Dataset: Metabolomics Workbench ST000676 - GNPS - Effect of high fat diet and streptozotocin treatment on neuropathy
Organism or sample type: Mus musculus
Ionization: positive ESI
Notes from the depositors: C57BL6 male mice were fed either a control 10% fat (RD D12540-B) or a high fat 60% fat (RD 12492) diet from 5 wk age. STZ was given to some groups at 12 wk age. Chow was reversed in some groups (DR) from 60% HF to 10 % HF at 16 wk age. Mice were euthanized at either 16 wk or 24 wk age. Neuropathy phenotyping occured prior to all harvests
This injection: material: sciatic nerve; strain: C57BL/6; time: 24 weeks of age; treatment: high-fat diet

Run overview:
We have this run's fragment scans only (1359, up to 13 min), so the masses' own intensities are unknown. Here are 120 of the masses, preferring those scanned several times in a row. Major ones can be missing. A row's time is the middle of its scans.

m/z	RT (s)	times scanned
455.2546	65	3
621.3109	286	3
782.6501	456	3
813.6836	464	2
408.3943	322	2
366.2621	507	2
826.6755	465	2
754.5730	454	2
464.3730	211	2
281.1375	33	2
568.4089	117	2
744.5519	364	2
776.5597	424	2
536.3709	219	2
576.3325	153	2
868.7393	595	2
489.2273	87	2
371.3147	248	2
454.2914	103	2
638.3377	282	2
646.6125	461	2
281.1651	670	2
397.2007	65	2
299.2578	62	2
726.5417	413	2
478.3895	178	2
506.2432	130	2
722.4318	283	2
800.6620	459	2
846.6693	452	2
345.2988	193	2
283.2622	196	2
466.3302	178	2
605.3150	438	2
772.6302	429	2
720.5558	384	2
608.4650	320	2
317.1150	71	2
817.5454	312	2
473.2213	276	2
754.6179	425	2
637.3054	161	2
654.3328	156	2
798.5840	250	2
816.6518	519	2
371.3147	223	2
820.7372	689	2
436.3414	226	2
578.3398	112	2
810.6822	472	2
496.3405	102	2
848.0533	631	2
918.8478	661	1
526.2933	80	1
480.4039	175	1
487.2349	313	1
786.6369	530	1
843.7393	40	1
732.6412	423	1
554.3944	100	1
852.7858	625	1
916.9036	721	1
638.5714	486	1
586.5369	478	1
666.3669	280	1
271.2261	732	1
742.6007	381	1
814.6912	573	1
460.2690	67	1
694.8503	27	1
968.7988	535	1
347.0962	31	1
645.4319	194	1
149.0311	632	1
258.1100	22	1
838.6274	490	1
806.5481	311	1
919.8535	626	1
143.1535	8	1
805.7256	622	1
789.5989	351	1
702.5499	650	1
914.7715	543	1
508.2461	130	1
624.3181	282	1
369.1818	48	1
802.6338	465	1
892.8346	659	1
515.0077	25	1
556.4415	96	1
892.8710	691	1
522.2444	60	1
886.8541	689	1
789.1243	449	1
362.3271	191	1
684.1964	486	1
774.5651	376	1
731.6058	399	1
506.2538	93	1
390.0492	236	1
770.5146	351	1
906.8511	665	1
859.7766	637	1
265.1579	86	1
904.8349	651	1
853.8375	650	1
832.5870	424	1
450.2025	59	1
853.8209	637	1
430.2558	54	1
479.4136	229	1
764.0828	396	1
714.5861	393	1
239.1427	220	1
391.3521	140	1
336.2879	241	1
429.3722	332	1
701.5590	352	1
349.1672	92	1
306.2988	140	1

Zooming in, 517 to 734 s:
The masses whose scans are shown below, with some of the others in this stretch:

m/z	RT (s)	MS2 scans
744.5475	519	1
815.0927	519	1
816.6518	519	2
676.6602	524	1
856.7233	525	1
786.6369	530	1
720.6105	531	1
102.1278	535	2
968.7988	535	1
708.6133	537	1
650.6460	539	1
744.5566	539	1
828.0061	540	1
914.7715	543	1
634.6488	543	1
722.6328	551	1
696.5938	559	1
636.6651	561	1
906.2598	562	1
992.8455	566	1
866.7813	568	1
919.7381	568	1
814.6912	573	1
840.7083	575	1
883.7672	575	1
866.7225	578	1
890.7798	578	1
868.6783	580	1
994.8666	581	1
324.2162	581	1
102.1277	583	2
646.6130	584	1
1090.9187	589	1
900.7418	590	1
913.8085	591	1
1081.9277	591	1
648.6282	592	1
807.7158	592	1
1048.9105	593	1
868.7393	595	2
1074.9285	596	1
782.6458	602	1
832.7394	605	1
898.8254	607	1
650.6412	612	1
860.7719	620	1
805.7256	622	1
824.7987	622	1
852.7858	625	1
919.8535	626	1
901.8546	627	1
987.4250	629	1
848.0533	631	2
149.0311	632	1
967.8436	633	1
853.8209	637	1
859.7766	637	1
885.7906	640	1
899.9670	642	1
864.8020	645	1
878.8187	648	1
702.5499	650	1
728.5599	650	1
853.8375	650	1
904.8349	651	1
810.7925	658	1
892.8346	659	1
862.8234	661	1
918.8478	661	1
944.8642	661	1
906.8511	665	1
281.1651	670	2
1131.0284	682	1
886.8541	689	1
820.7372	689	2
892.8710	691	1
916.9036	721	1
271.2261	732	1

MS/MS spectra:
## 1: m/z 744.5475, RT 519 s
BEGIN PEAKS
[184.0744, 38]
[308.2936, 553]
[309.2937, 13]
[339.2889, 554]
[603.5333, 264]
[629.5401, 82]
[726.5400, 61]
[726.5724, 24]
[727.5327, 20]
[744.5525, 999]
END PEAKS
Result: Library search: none. No formula scored well.

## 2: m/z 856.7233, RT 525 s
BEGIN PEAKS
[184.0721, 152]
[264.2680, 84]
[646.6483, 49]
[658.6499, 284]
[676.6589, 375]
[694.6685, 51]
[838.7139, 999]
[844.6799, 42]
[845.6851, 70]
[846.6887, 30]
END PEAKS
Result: A weak lead: HexCer 44:1;O3, C50H97NO9, [M+H]+. Estimated probability 0.50.
Peak assignments: m/z 264.2680 C18H34N+ | m/z 646.6483 C43H84NO2+ | m/z 658.6499 C44H84NO2+ | m/z 676.6589 C44H86NO3+ | m/z 694.6685 C44H88NO4+ | m/z 838.7139 C50H96NO8+ (H2O lost)

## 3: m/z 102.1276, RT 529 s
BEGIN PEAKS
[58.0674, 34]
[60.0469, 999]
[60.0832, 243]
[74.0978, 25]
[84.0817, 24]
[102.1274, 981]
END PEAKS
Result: Best ion formula, uncertain: C6H16N+. Much of the strong signal is not assigned to this ion.

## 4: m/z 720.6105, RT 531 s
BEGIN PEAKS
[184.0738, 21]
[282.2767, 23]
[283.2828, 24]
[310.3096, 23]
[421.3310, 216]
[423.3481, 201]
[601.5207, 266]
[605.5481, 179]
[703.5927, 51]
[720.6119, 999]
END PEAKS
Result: Best ion formula, uncertain: C44H82NO6+. Estimated probability 0.85. Likely class: Glycerolipids. A better scan would help confirm this.
Peak assignments: m/z 282.2767 C18H36NO+ | m/z 310.3096 C20H40NO+ | m/z 421.3310 C26H45O4+ | m/z 423.3481 C26H47O4+ | m/z 605.5481 C39H73O4+ | m/z 720.6119 C44H82NO6+ precursor

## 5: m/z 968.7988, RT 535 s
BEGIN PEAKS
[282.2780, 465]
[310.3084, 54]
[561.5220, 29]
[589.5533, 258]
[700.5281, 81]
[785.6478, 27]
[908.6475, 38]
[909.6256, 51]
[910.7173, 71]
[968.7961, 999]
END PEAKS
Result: [M+H]+ of C57H110NO8P; a weak lead is CCCCCCCCC=CCCCCCCCC(=O)OC(COC=CCCCCCCCCCCCCCCCC)COP(=O)(O)OCCNC(=O)CCCCCCCCCCCCCCC or something close to it. Estimated probability 0.52.
Peak assignments: m/z 282.2780 C18H36NO+ | m/z 310.3084 C20H40NO+ | m/z 561.5220 C37H69O3+ | m/z 589.5533 C39H73O3+ | m/z 700.5281 C39H75NO7P+ | m/z 968.7961 C57H111NO8P+ precursor

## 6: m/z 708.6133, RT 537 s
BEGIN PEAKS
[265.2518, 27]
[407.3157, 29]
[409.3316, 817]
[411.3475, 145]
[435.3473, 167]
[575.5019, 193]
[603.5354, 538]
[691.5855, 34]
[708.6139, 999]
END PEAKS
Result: Composition C43H82NO6+; not identified further. Estimated probability 1.00. Likely class: Glycerolipids.
Peak assignments: m/z 409.3316 C25H45O4+ | m/z 411.3475 C25H47O4+ | m/z 435.3473 C27H47O4+ | m/z 575.5019 C37H67O4+ | m/z 691.5855 C43H79O6+ (NH3 lost) | m/z 708.6139 C43H82NO6+ precursor

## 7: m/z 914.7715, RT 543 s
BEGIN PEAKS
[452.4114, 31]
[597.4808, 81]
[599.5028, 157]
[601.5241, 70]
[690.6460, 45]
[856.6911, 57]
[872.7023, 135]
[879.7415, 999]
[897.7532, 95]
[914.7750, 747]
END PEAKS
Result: Best ion formula, uncertain: C57H102NO7+. What was isolated is the M+2 isotope of that ion.

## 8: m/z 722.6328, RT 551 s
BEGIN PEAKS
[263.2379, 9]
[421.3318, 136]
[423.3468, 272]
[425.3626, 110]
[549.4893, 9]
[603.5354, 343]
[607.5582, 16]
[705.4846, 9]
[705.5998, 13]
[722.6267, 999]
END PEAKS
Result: Composition C44H84NO6+; not identified further. Estimated probability 0.99. Likely class: Glycerolipids.
Peak assignments: m/z 421.3318 C26H45O4+ | m/z 423.3468 C26H47O4+ | m/z 425.3626 C26H49O4+ | m/z 722.6267 C44H84NO6+ precursor

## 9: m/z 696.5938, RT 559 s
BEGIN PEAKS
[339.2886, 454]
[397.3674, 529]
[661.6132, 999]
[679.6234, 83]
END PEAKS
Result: Best ion formula, uncertain: C45H78NO4+. A better scan would help confirm this.

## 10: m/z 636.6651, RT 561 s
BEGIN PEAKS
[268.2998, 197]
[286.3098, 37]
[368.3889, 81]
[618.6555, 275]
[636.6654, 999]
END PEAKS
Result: [M+H]+ of C42H85NO2; a weak lead is N-[(2S,3R)-3-hydroxyoctadecan-2-yl]tetracosanamide, CCCCCCCCCCCCCCCCCCCCCCCC(=O)NC(C)C(O)CCCCCCCCCCCCCCC or something close to it. Estimated probability 0.53.
Peak assignments: m/z 268.2998 C18H38N+ | m/z 286.3098 C18H40NO+ | m/z 368.3889 C24H50NO+ | m/z 618.6555 C42H84NO+ (H2O lost) | m/z 636.6654 C42H86NO2+ precursor

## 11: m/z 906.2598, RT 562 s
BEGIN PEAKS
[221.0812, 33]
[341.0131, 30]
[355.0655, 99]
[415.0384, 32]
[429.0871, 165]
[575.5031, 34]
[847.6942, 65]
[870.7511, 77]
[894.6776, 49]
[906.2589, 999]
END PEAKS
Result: Likely siloxane background ion. A better scan would help confirm this. Estimated probability 0.93.

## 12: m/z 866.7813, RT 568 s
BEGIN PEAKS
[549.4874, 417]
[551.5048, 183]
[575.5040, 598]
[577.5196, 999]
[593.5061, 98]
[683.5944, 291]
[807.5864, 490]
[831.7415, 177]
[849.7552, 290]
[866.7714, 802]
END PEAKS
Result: Best ion formula, uncertain: C53H104NO7+.
Peak assignments: m/z 549.4874 C35H65O4+ | m/z 551.5048 C35H67O4+ | m/z 577.5196 C37H69O4+ | m/z 831.7415 C53H99O6+ (H2O + NH3 lost) | m/z 849.7552 C53H101O7+ (NH3 lost) | m/z 866.7714 C53H104NO7+ precursor

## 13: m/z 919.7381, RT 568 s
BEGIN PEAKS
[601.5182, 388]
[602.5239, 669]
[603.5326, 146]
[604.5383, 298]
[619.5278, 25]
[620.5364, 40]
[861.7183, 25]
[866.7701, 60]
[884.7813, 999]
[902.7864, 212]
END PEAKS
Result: Composition C57H100NaO7+; not identified further. Estimated probability 0.97. Likely class: Glycerolipids. Another ion of the same compound would help confirm this.

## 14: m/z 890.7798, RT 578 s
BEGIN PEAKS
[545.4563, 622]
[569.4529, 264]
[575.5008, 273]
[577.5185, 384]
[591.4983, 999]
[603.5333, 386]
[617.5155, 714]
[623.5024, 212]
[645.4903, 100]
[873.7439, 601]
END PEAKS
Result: Best ion formula, uncertain: C55H104NO7+.
Peak assignments: m/z 545.4563 C35H61O4+ | m/z 575.5008 C37H67O4+ | m/z 577.5185 C37H69O4+ | m/z 591.4983 C37H67O5+ | m/z 603.5333 C39H71O4+ | m/z 617.5155 C39H69O5+

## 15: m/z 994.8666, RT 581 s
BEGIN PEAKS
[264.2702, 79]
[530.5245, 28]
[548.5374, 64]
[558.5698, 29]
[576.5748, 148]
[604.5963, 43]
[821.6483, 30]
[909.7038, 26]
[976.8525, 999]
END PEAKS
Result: C60H116NO9+; most likely C60H115NO9 as [M+H]+. No structure assigned. Estimated probability 0.90.
Chance of each structure for C60H115NO9 [M+H]+: CCCCCCCCCCCCCC=CC(O)C(COC1OC(CO)C(O)C(O)C1OC(=O)CCCCCCCCCCCCCCC)NC(=O)CCCCCCCCCCCCCCCCCCC (in silico) (0.17) | CCCCCCCCCCCCCC=CC(O)C(COC1OC(COC(=O)CCCCCCCCCCCCCCC)C(O)C(O)C1O)NC(=O)CCCCCCCCCCCCCCCCCCC (in silico) (0.04) | not listed (0.79)
Peak assignments: m/z 548.5374 C36H70NO2+ | m/z 976.8525 C60H114NO8+ (H2O lost)

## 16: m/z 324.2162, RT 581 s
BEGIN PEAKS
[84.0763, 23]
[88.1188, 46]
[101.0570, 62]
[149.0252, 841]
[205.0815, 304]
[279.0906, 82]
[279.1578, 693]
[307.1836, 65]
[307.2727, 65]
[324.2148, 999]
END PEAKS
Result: Best ion formula, uncertain: C18H30NO4+. A better scan would help confirm this.

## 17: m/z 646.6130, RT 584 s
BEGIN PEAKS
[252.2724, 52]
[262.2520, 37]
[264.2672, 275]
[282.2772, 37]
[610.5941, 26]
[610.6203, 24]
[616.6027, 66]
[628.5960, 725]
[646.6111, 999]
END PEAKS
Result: ceramide; Cer 18:1;O2/24:2; C42H79NO3; [M+H]+. Double-bond positions are not determined.
Peak assignments: m/z 262.2520 C18H32N+ | m/z 264.2672 C18H34N+ | m/z 282.2772 C18H36NO+ | m/z 616.6027 C41H78NO2+ (CH2O lost) | m/z 646.6111 C42H80NO3+ precursor

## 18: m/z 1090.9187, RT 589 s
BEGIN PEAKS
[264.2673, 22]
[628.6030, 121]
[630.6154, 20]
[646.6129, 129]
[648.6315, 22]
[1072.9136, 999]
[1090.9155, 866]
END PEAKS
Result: [M+H]+ of C66H123NO10; a weak lead is CCCCCCC=CCCCCCCCCCC(=O)OC1C(OCC(NC(=O)C(O)CCCCCCCCCCCCCCC=CCCCCCCCC)C(O)C=CCCCCCCCCCCC)OC(CO)C(O)C1O or something close to it. Estimated probability 0.53. Likely class: Sphingolipids.
Peak assignments: m/z 628.6030 C42H78NO2+ | m/z 646.6129 C42H80NO3+ | m/z 1072.9136 C66H122NO9+ (H2O lost) | m/z 1090.9155 C66H124NO10+ precursor

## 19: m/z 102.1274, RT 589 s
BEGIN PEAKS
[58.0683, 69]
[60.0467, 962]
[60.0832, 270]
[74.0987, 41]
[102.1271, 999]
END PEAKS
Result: Best ion formula, uncertain: C6H16N+. Much of the strong signal is not assigned to this ion.

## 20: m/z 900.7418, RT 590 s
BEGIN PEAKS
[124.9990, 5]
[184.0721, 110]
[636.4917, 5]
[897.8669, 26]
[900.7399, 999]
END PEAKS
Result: Probably PC 44:1, C52H102NO8P, as [M+H]+. Estimated probability 0.83.
Peak assignments: m/z 124.9990 C2H6O4P+ | m/z 184.0721 C5H15NO4P+ | m/z 636.4917 C34H71NO7P+ | m/z 900.7399 C52H103NO8P+ precursor

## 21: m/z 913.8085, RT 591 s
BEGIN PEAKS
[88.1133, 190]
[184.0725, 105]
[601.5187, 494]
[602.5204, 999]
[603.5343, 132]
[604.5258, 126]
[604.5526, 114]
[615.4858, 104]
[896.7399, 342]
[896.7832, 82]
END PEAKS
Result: Best ion formula, uncertain: C58H106NO6+. What was isolated is the M+1 isotope of that ion.

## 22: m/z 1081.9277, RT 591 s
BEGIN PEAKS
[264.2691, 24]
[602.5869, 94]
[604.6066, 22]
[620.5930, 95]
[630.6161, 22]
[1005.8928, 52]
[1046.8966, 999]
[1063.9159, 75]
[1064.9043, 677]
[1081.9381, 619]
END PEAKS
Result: C64H125N2O10+; most likely C64H121NO10 as [M+NH4]+. No structure assigned. Estimated probability 0.97.
Chance of each structure for C64H121NO10 [M+NH4]+: CCCCCCCCCCCCCC=CC(O)C(COC1OC(CO)C(O)C(O)C1O)NC(=O)CCCCCCCCCC=CCCCCCCCCCCCCCCOC(=O)CCCCCCCCCCCCC (0.09) | CCCCCCC=CCCCCCCCCCC(=O)OC1C(OCC(NC(=O)C(O)CCCCCCCCCCCCCCCCCCCC)C(O)C=CCCCCCCCCCCCCC)OC(CO)C(O)C1O (0.05) | CCCCCCCCC=CCCCCCCCC(=O)OCCCCCCCCCCCCCCCCCCCCCCCCCC(=O)NC(COC1OC(CO)C(O)C(O)C1O)C(O)C=CCCCCCCCCC (0.04) | CCCCCCCCC=CCCCCCCCC(=O)OCCCCCCCCCCCCCCCCCCCCCC(=O)NC(COC1OC(CO)C(O)C(O)C1O)C(O)C=CCCCCCCCCCCCCC (in silico) (0.04) | CCCCCCCCC=CCCCCCCCC(=O)OCCCCCCCCCCCCCCCCCCCCCCCC(=O)NC(COC1OC(CO)C(O)C(O)C1O)C(O)C=CCCCCCCCCCCC (in silico) (0.03) | not listed (0.75)
Peak assignments: m/z 602.5869 C40H76NO2+ | m/z 620.5930 C40H78NO3+ | m/z 1046.8966 C64H120NO9+ (H2O + NH3 lost) | m/z 1063.9159 C64H123N2O9+ (H2O lost) | m/z 1064.9043 C64H122NO10+ (NH3 lost) | m/z 1081.9381 C64H125N2O10+ precursor

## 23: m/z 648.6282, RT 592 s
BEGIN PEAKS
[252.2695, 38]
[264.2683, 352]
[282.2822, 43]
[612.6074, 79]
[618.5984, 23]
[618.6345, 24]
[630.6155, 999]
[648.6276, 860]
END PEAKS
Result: C42H82NO3+; most likely C42H81NO3 as [M+H]+. No structure assigned. Estimated probability 1.00. Likely class: Sphingolipids.
Peak assignments: m/z 264.2683 C18H34N+ | m/z 612.6074 C42H78NO+ (2 H2O lost) | m/z 630.6155 C42H80NO2+ (H2O lost) | m/z 648.6276 C42H82NO3+ precursor

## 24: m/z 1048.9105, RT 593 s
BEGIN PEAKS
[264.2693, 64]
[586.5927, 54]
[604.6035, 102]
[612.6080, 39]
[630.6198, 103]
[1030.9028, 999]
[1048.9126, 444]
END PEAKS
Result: Best ion formula, uncertain: C64H122NO9+. Estimated probability 0.89. Likely class: Sphingolipids.
Peak assignments: m/z 264.2693 C18H34N+ | m/z 586.5927 C40H76NO+ | m/z 604.6035 C40H78NO2+ | m/z 630.6198 C42H80NO2+ | m/z 1030.9028 C64H120NO8+ (H2O lost) | m/z 1048.9126 C64H122NO9+ precursor

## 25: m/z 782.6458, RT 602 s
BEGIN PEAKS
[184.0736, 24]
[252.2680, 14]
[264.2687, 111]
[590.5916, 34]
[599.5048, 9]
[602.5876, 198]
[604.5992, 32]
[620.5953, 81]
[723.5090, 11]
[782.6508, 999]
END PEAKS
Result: [M+H]+ of C46H87NO8. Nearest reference: HexCer 18:1;O2/22:1; the fit is partial. Class: hexosylceramide.
Peak assignments: m/z 252.2680 C17H34N+ | m/z 264.2687 C18H34N+ | m/z 602.5876 C40H76NO2+ | m/z 604.5992 C40H78NO2+ | m/z 620.5953 C40H78NO3+ | m/z 782.6508 C46H88NO8+ precursor

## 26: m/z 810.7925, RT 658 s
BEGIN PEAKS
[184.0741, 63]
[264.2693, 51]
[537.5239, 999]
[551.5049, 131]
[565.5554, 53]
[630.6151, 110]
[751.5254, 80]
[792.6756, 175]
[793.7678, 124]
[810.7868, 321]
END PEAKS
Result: C51H104NO5+; most likely C51H100O5 as [M+NH4]+. No structure assigned. Estimated probability 0.94. Likely class: Glycerolipids.
Peak assignments: m/z 264.2693 C18H34N+ | m/z 537.5239 C35H69O3+ | m/z 565.5554 C37H73O3+ | m/z 810.7868 C51H104NO5+ precursor

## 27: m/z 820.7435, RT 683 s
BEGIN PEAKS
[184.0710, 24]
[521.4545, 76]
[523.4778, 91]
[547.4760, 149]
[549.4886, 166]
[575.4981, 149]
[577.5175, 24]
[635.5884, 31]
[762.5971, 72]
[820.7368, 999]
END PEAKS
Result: Best ion formula, uncertain: C51H98NO6+. Estimated probability 0.82. Likely class: Glycerolipids. A better scan would help confirm this.
Peak assignments: m/z 521.4545 C33H61O4+ | m/z 549.4886 C35H65O4+ | m/z 577.5175 C37H69O4+ | m/z 820.7368 C51H98NO6+ precursor

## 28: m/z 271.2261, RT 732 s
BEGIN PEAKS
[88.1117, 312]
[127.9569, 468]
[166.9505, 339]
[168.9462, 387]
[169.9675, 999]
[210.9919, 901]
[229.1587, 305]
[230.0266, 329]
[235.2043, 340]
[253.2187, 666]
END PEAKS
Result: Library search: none. No formula scored well. Neutral losses: 2 H2O to 235.2043.

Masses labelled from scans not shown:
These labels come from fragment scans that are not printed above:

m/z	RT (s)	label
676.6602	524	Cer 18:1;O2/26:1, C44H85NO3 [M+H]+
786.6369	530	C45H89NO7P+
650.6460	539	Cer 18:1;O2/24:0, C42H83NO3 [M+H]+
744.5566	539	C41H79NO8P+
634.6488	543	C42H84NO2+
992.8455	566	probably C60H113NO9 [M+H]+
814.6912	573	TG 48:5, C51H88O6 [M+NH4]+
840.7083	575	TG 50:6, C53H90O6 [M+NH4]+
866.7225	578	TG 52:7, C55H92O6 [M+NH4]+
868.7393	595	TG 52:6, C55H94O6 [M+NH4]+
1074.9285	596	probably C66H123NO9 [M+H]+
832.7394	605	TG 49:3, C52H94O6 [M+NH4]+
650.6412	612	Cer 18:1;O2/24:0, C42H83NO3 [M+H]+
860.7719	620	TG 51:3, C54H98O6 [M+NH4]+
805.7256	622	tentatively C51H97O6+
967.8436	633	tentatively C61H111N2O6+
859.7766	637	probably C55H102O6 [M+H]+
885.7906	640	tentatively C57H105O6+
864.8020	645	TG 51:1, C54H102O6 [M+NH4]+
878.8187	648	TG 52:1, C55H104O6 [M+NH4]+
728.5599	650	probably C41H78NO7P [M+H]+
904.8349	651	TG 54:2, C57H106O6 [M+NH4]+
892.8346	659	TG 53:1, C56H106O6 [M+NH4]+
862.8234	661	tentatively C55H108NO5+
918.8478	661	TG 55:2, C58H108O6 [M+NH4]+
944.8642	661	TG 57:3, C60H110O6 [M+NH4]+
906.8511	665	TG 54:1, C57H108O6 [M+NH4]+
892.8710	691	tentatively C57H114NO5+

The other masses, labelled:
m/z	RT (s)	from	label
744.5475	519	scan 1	not assigned
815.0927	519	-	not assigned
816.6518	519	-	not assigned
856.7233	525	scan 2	tentatively HexCer 44:1;O3, C50H97NO9 [M+H]+
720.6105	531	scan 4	tentatively C44H82NO6+
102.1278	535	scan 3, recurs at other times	tentatively C6H16N+ (the spectrum may be mixed) (perhaps background, or a peak's tail)
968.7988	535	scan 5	tentatively CCCCCCCCC=CCCCCCCCC(=O)OC(COC=CCCCCCCCCCCCCCCCC)COP(=O)(O)OCCNC(=O)CCCCCCCCCCCCCCC or an isomer, C57H110NO8P [M+H]+
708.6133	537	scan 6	C43H82NO6+
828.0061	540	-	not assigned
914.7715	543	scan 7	perhaps an isotope peak of C57H102NO7+
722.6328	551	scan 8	C44H84NO6+
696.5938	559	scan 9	tentatively C45H78NO4+
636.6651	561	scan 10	tentatively N-[(2S,3R)-3-hydroxyoctadecan-2-yl]tetracosanamide or an isomer, C42H85NO2 [M+H]+
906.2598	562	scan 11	probably a siloxane background ion
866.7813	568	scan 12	tentatively C53H104NO7+
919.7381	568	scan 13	probably C57H100NaO7+
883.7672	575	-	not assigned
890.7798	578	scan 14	tentatively C55H104NO7+
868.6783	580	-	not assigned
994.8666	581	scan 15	probably C60H115NO9 [M+H]+
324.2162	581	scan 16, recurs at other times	tentatively C18H30NO4+ (perhaps background, or a peak's tail)
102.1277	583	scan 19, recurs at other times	tentatively C6H16N+ (the spectrum may be mixed) (perhaps background, or a peak's tail)
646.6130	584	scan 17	Cer 18:1;O2/24:2, C42H79NO3 [M+H]+
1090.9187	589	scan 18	tentatively CCCCCCC=CCCCCCCCCCC(=O)OC1C(OCC(NC(=O)C(O)CCCCCCCCCCCCCCC=CCCCCCCCC)C(O)C=CCCCCCCCCCCC)OC(CO)C(O)C1O or an isomer, C66H123NO10 [M+H]+
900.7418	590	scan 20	likely PC 44:1, C52H102NO8P [M+H]+
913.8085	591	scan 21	perhaps an isotope peak of C58H106NO6+
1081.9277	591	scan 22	probably C64H121NO10 [M+NH4]+
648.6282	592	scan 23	probably C42H81NO3 [M+H]+
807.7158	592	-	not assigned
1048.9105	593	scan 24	tentatively C64H122NO9+
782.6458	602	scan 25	tentatively HexCer 18:1;O2/22:1 or an isomer, C46H87NO8 [M+H]+
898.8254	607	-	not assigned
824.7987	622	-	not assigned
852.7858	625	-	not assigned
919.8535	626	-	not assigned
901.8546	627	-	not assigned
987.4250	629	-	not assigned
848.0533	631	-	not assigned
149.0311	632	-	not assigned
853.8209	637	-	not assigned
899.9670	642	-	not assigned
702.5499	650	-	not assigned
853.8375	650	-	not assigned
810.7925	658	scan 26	probably C51H100O5 [M+NH4]+
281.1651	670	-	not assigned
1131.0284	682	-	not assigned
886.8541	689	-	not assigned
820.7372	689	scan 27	tentatively C51H98NO6+
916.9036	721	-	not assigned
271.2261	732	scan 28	not assigned